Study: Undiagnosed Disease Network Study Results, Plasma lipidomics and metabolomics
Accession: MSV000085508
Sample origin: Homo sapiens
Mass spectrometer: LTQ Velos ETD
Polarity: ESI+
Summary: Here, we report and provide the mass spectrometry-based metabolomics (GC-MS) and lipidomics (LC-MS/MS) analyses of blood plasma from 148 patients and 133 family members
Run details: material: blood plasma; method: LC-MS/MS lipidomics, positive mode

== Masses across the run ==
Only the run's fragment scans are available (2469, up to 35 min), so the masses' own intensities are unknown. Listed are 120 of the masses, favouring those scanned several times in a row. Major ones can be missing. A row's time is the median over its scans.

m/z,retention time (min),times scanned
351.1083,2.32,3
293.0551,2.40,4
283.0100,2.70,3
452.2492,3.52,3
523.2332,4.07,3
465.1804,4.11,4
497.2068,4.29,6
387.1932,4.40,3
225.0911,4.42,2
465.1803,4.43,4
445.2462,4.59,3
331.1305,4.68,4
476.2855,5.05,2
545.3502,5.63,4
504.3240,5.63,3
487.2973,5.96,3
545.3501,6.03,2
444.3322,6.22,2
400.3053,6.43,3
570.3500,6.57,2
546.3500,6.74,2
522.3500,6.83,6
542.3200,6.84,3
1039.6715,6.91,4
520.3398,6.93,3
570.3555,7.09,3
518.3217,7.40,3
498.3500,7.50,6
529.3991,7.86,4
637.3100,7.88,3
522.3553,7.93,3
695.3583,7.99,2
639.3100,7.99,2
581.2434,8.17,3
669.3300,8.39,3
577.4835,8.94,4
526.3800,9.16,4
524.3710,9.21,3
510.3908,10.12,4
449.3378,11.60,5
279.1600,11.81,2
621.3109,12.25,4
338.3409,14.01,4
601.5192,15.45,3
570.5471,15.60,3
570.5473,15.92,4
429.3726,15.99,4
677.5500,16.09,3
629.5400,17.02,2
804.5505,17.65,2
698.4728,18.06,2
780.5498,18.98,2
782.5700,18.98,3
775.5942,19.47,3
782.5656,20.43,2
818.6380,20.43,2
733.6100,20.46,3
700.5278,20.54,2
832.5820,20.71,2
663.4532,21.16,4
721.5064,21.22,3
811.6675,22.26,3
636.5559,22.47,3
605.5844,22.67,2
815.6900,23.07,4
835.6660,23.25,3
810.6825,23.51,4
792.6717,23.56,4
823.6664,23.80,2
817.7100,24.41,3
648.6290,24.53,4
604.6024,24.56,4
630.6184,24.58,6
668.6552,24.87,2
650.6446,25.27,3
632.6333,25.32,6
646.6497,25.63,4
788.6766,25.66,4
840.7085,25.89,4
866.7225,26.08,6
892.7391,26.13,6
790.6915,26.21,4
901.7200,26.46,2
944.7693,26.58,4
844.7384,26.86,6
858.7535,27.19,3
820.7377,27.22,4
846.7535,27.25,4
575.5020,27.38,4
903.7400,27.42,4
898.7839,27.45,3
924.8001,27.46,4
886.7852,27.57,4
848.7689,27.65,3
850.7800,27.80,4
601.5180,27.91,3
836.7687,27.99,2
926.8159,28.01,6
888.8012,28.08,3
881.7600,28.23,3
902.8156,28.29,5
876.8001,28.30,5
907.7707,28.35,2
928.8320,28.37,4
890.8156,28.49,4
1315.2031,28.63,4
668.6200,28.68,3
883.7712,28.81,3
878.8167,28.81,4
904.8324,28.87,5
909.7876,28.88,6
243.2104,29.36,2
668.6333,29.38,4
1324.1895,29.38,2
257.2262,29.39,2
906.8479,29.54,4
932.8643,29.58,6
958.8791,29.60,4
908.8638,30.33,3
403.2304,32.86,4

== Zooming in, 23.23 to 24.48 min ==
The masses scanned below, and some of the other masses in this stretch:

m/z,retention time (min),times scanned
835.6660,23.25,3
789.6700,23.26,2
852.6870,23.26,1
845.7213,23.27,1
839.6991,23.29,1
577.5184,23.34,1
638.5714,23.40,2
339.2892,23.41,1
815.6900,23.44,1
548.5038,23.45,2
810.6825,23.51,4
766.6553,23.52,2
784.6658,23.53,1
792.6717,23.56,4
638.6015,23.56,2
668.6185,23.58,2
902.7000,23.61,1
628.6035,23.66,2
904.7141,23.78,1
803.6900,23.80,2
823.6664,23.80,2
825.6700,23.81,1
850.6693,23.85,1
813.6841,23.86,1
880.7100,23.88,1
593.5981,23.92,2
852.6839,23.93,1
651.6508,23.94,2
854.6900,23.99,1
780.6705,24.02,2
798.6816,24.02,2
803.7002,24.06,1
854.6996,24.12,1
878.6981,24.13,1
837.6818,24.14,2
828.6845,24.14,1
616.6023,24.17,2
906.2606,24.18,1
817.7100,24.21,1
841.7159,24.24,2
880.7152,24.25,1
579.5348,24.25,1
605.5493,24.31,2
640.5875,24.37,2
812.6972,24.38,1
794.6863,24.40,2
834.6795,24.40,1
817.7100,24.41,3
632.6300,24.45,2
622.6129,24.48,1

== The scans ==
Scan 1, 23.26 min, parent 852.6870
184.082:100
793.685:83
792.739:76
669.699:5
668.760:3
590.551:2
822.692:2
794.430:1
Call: Best ion formula, uncertain: C50H95NO7P+. A better scan would help confirm this.

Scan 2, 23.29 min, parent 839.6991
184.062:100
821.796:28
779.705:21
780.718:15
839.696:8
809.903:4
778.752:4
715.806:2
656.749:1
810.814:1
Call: Likely the lipid SM 44:3;O2 (C49H95N2O6P, [M+H]+). A better scan would help confirm this. (p = 0.74).
Peaks: 839.696 C49H96N2O6P+ precursor; 184.062 C11H8N2O+•

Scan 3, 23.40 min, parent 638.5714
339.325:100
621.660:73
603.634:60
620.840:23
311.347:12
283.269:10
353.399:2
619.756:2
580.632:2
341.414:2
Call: Best ion formula, uncertain: C39H76NO5+. Much of the strong signal is not assigned to this ion.

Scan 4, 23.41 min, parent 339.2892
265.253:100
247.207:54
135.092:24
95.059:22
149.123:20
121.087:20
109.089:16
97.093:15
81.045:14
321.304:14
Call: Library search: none. Formula: undetermined. Low-mass fragments fit 135.092 C8H11N2+, 81.045 C4H5N2+.

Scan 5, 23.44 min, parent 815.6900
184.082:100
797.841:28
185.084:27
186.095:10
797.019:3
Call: Best ion formula, uncertain: C47H94N2O6P+. What was isolated is the M+2 isotope of that ion.

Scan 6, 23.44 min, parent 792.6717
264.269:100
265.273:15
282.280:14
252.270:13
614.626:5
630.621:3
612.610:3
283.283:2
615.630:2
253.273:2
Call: A weak lead: HexCer 42:2;O2, C48H91NO8, [M+H-H2O]+. (p = 0.70).
Peaks: 614.626 C42H80NO+ (C6H10O6 lost); 282.280 C18H36NO+; 264.269 C18H34N+; 252.270 C17H34N+

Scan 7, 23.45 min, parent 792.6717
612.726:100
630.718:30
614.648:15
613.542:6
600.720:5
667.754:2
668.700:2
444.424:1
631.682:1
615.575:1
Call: Ion formula C48H90NO7+; adduct and structure open. A better scan would help confirm this. Much of the strong signal is not assigned to this ion.

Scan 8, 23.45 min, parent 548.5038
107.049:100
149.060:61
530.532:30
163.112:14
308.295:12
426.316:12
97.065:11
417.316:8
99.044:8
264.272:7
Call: Likely Irganox 1076, CCCCCCCCCCCCCCCCCCOC(=O)CCc1cc(C(C)(C)C)c(O)c(C(C)(C)C)c1 or a close isomer (C35H62O3, [M+NH4]+). (p = 0.78). Class: Fatty Acyls. A better scan would help confirm this.
Peaks: 308.295 C20H38NO+; 163.112 C11H15O+; 149.060 C9H9O2+; 107.049 C7H7O+; 99.044 C5H7O2+; 97.065 C6H9O+

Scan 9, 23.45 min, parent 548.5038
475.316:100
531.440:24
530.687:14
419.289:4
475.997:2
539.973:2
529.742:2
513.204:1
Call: Ion formula C35H66NO3+; adduct and structure open. A better scan would help confirm this. Much of the strong signal is not assigned to this ion.

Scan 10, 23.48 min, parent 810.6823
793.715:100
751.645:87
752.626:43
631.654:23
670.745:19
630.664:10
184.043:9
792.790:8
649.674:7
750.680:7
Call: Best ion formula, uncertain: C48H92NO8+. A better scan would help confirm this. Much of the strong signal is not assigned to this ion.

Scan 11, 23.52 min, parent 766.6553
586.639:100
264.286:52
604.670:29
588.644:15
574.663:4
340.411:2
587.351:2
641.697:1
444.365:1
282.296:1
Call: Ion C46H88NO7+, likely [M+H-H2O]+ of C46H89NO8; structure open. A better scan would help confirm this. (p = 0.92)

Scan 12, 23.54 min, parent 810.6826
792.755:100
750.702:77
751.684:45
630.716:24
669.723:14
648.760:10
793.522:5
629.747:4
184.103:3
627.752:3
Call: Best ion formula, uncertain: C48H92NO8+. A better scan would help confirm this.

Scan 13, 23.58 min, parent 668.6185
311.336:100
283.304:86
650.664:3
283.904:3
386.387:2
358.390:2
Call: Ion formula C41H82NO5+; adduct and structure open. A better scan would help confirm this. Much of the strong signal is not assigned to this ion.

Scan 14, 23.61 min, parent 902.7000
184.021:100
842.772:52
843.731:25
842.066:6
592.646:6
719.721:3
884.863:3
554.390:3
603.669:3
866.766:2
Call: Best ion formula, uncertain: C54H97NO7P+. A better scan would help confirm this. Much of the strong signal is not assigned to this ion.

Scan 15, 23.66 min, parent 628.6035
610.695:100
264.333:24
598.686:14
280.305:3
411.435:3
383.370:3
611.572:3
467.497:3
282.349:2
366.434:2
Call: Reads as inorganic or metal-containing ion. (p = 0.80)

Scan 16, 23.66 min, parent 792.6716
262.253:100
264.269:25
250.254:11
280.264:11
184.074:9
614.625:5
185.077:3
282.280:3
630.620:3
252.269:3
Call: A weak lead: HexCer 42:2;O2, C48H91NO8, [M+H-H2O]+. (p = 0.61).
Peaks: 614.625 C42H80NO+ (C6H10O6 lost); 280.264 C18H34NO+; 264.269 C18H34N+; 262.253 C18H32N+; 250.254 C17H32N+

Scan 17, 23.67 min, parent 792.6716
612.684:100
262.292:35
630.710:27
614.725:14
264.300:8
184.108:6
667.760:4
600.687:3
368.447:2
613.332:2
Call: Ion formula C48H90NO7+; adduct and structure open. A better scan would help confirm this. Much of the strong signal is not assigned to this ion.

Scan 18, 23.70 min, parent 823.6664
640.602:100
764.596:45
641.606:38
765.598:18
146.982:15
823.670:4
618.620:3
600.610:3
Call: Ion C46H93N2NaO6P+, likely [M+Na]+ of C46H93N2O6P; structure open. (p = 0.89).
Peaks: 823.670 C46H93N2NaO6P+ precursor; 764.596 C43H84NNaO6P+ (C3H9N lost); 146.982 C2H5NaO4P+

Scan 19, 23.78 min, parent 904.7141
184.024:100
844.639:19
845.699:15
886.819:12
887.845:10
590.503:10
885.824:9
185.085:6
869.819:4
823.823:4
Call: Best ion formula, uncertain: C54H99NO7P+. A better scan would help confirm this.

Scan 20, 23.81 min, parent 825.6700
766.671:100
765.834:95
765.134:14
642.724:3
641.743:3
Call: Best ion formula, uncertain: C46H93N2NaO6P+. What was isolated is the M+2 isotope of that ion.

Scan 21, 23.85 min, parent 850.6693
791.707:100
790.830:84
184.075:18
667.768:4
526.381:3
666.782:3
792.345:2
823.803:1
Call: Best ion formula, uncertain: C50H93NO7P+. A better scan would help confirm this.

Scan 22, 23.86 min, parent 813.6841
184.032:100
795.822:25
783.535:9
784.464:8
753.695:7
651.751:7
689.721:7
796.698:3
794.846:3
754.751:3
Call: Best ion formula, uncertain: C47H94N2O6P+. A better scan would help confirm this.

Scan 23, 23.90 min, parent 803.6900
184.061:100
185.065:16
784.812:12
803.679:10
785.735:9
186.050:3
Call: Best ion formula, uncertain: C46H94N2O6P+. What was isolated is the M+2 isotope of that ion.

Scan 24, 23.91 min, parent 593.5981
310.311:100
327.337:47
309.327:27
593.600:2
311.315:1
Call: Likely CCCCCCCCCCCCCCCCCC(=O)NCCNC(=O)CCCCCCCCCCCCCCCCC or a close isomer (C38H76N2O2, [M+H]+). (p = 0.75).
Peaks: 593.600 C38H77N2O2+ precursor; 327.337 C20H43N2O+; 310.311 C20H40NO+; 309.327 C20H41N2+

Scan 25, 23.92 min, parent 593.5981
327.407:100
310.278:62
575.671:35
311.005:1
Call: Best ion formula, uncertain: C38H77N2O2+. A better scan would help confirm this.

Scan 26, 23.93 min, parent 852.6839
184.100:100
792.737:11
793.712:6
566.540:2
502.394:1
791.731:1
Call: Best ion formula, uncertain: C50H95NO7P+. A better scan would help confirm this.

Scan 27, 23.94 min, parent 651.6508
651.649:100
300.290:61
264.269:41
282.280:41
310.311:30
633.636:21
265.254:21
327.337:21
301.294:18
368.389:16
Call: Reads as inorganic or metal-containing ion. A better scan would help confirm this. (p = 0.78)

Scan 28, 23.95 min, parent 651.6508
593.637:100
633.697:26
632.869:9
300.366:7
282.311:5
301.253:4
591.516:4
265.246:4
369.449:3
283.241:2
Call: Reads as inorganic or metal-containing ion. A better scan would help confirm this. (p = 0.78)

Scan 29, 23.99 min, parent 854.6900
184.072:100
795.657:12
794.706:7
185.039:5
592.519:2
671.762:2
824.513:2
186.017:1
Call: Best ion formula, uncertain: C50H95NO7P+. What was isolated is the M+2 isotope of that ion.

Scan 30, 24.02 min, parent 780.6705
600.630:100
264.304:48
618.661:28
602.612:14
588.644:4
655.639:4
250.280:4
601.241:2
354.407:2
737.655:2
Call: Ion formula C47H90NO7+; adduct and structure open. A better scan would help confirm this.

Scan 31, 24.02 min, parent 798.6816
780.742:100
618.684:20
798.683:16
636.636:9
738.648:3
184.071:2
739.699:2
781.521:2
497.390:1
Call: Best ion formula, uncertain: C47H92NO8+. A better scan would help confirm this. Much of the strong signal is not assigned to this ion.

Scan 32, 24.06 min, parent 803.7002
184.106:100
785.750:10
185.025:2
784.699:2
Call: Best ion formula, uncertain: C46H96N2O6P+. A better scan would help confirm this. Much of the strong signal is not assigned to this ion.

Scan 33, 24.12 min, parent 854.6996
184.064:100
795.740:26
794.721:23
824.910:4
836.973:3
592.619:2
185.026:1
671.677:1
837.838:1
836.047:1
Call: Best ion formula, uncertain: C50H97NO7P+. A better scan would help confirm this. (p = 0.79)

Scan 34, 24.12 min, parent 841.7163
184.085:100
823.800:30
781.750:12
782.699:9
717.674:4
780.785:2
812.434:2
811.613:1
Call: Likely the lipid SM 44:2;O2 (C49H97N2O6P, [M+H]+). A better scan would help confirm this. (p = 0.75)

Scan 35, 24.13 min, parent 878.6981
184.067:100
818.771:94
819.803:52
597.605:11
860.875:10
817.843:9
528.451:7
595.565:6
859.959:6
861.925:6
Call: Best ion formula, uncertain: C52H97NO7P+. A better scan would help confirm this. Much of the strong signal is not assigned to this ion.

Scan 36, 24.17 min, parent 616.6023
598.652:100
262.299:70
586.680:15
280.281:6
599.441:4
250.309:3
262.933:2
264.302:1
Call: Ion formula C41H78NO2+; adduct and structure open. A better scan would help confirm this. Much of the strong signal is not assigned to this ion.

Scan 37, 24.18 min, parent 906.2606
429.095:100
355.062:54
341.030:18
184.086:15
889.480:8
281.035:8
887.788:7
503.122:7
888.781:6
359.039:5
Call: Reads as siloxane background ion. (p = 0.95)

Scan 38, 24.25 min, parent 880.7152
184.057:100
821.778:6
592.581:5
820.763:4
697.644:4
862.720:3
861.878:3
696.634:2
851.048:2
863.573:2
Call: Best ion formula, uncertain: C52H99NO7P+. A better scan would help confirm this.

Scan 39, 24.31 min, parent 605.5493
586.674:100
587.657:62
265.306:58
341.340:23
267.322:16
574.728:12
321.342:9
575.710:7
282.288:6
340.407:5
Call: Ion formula C39H73O4+; adduct and structure open. A better scan would help confirm this.

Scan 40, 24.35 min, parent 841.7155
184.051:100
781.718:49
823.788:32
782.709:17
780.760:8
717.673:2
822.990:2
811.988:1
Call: Best ion formula, uncertain: C49H98N2O6P+. A better scan would help confirm this.

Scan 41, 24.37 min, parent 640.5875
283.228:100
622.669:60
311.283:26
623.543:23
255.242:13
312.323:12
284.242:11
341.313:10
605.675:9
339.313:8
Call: Best ion formula, uncertain: C39H78NO5+. (p = 0.79). Class: Glycerolipids.
Peaks: 283.228 C17H31O3+

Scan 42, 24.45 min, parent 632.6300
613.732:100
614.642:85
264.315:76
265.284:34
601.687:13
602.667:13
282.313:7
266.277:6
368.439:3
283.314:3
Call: Ion formula C42H82NO2+; adduct and structure open. A better scan would help confirm this. Much of the strong signal is not assigned to this ion.

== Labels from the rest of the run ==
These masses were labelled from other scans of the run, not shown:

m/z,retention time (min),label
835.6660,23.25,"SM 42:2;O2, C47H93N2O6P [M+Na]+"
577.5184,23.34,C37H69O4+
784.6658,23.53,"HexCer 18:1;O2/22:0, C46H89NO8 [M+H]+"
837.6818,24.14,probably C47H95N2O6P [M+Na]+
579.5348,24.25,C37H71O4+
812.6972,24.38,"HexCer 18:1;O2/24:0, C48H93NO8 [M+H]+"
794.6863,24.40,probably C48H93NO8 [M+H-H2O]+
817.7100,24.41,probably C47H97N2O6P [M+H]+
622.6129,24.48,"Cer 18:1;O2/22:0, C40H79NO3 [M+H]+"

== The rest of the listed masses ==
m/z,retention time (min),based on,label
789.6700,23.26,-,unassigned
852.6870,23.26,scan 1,tentatively C50H95NO7P+
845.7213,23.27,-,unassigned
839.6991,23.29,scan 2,"likely SM 44:3;O2, C49H95N2O6P [M+H]+"
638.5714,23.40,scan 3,tentatively C39H76NO5+ (the spectrum may be mixed)
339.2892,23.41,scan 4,unassigned
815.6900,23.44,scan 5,perhaps an isotope peak of C47H94N2O6P+
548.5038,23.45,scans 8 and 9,"likely Irganox 1076 or an isomer, C35H62O3 [M+NH4]+, usually a lab contaminant"
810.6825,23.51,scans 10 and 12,tentatively C48H92NO8+ (the spectrum may be mixed)
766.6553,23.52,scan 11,probably C46H89NO8 [M+H-H2O]+
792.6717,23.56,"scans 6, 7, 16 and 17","tentatively HexCer 42:2;O2, C48H91NO8 [M+H-H2O]+"
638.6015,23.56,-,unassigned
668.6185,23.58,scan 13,probably C41H82NO5+ (the spectrum may be mixed)
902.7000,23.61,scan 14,tentatively C54H97NO7P+ (the spectrum may be mixed)
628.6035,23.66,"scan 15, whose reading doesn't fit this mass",unassigned
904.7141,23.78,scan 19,tentatively C54H99NO7P+
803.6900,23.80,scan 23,perhaps an isotope peak of C46H94N2O6P+
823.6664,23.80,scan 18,probably C46H93N2O6P [M+Na]+
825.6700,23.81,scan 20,perhaps an isotope peak of C46H93N2NaO6P+
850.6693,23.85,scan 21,tentatively C50H93NO7P+
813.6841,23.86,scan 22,tentatively C47H94N2O6P+
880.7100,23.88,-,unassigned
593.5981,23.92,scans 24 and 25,"likely CCCCCCCCCCCCCCCCCC(=O)NCCNC(=O)CCCCCCCCCCCCCCCCC or an isomer, C38H76N2O2 [M+H]+, usually a lab contaminant"
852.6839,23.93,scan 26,tentatively C50H95NO7P+
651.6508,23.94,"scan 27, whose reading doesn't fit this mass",unassigned
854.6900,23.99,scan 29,perhaps an isotope peak of C50H95NO7P+
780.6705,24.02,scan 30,probably C47H90NO7+
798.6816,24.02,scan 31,tentatively C47H92NO8+ (the spectrum may be mixed)
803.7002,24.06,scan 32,tentatively C46H96N2O6P+ (the spectrum may be mixed)
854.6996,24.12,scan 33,tentatively C50H97NO7P+
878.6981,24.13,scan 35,tentatively C52H97NO7P+ (the spectrum may be mixed)
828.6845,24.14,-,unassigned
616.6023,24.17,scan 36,probably C41H78NO2+ (the spectrum may be mixed)
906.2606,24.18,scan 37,probably a siloxane background ion
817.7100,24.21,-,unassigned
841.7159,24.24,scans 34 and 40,"likely SM 44:2;O2, C49H97N2O6P [M+H]+"
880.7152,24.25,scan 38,tentatively C52H99NO7P+
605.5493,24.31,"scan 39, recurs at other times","probably C39H73O4+ (perhaps background, or a peak's tail)"
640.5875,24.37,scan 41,tentatively C39H78NO5+
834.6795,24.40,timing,probably [M+Na]+ of the molecule that gives 812.6972 (HexCer 18:1;O2/24:0)
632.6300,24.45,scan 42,probably C42H82NO2+ (the spectrum may be mixed)

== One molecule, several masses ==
- At 24.38 min, 2 masses probably come from one molecule, HexCer 18:1;O2/24:0 (C48H93NO8): 812.6972 [M+H]+ and 834.6795 [M+Na]+.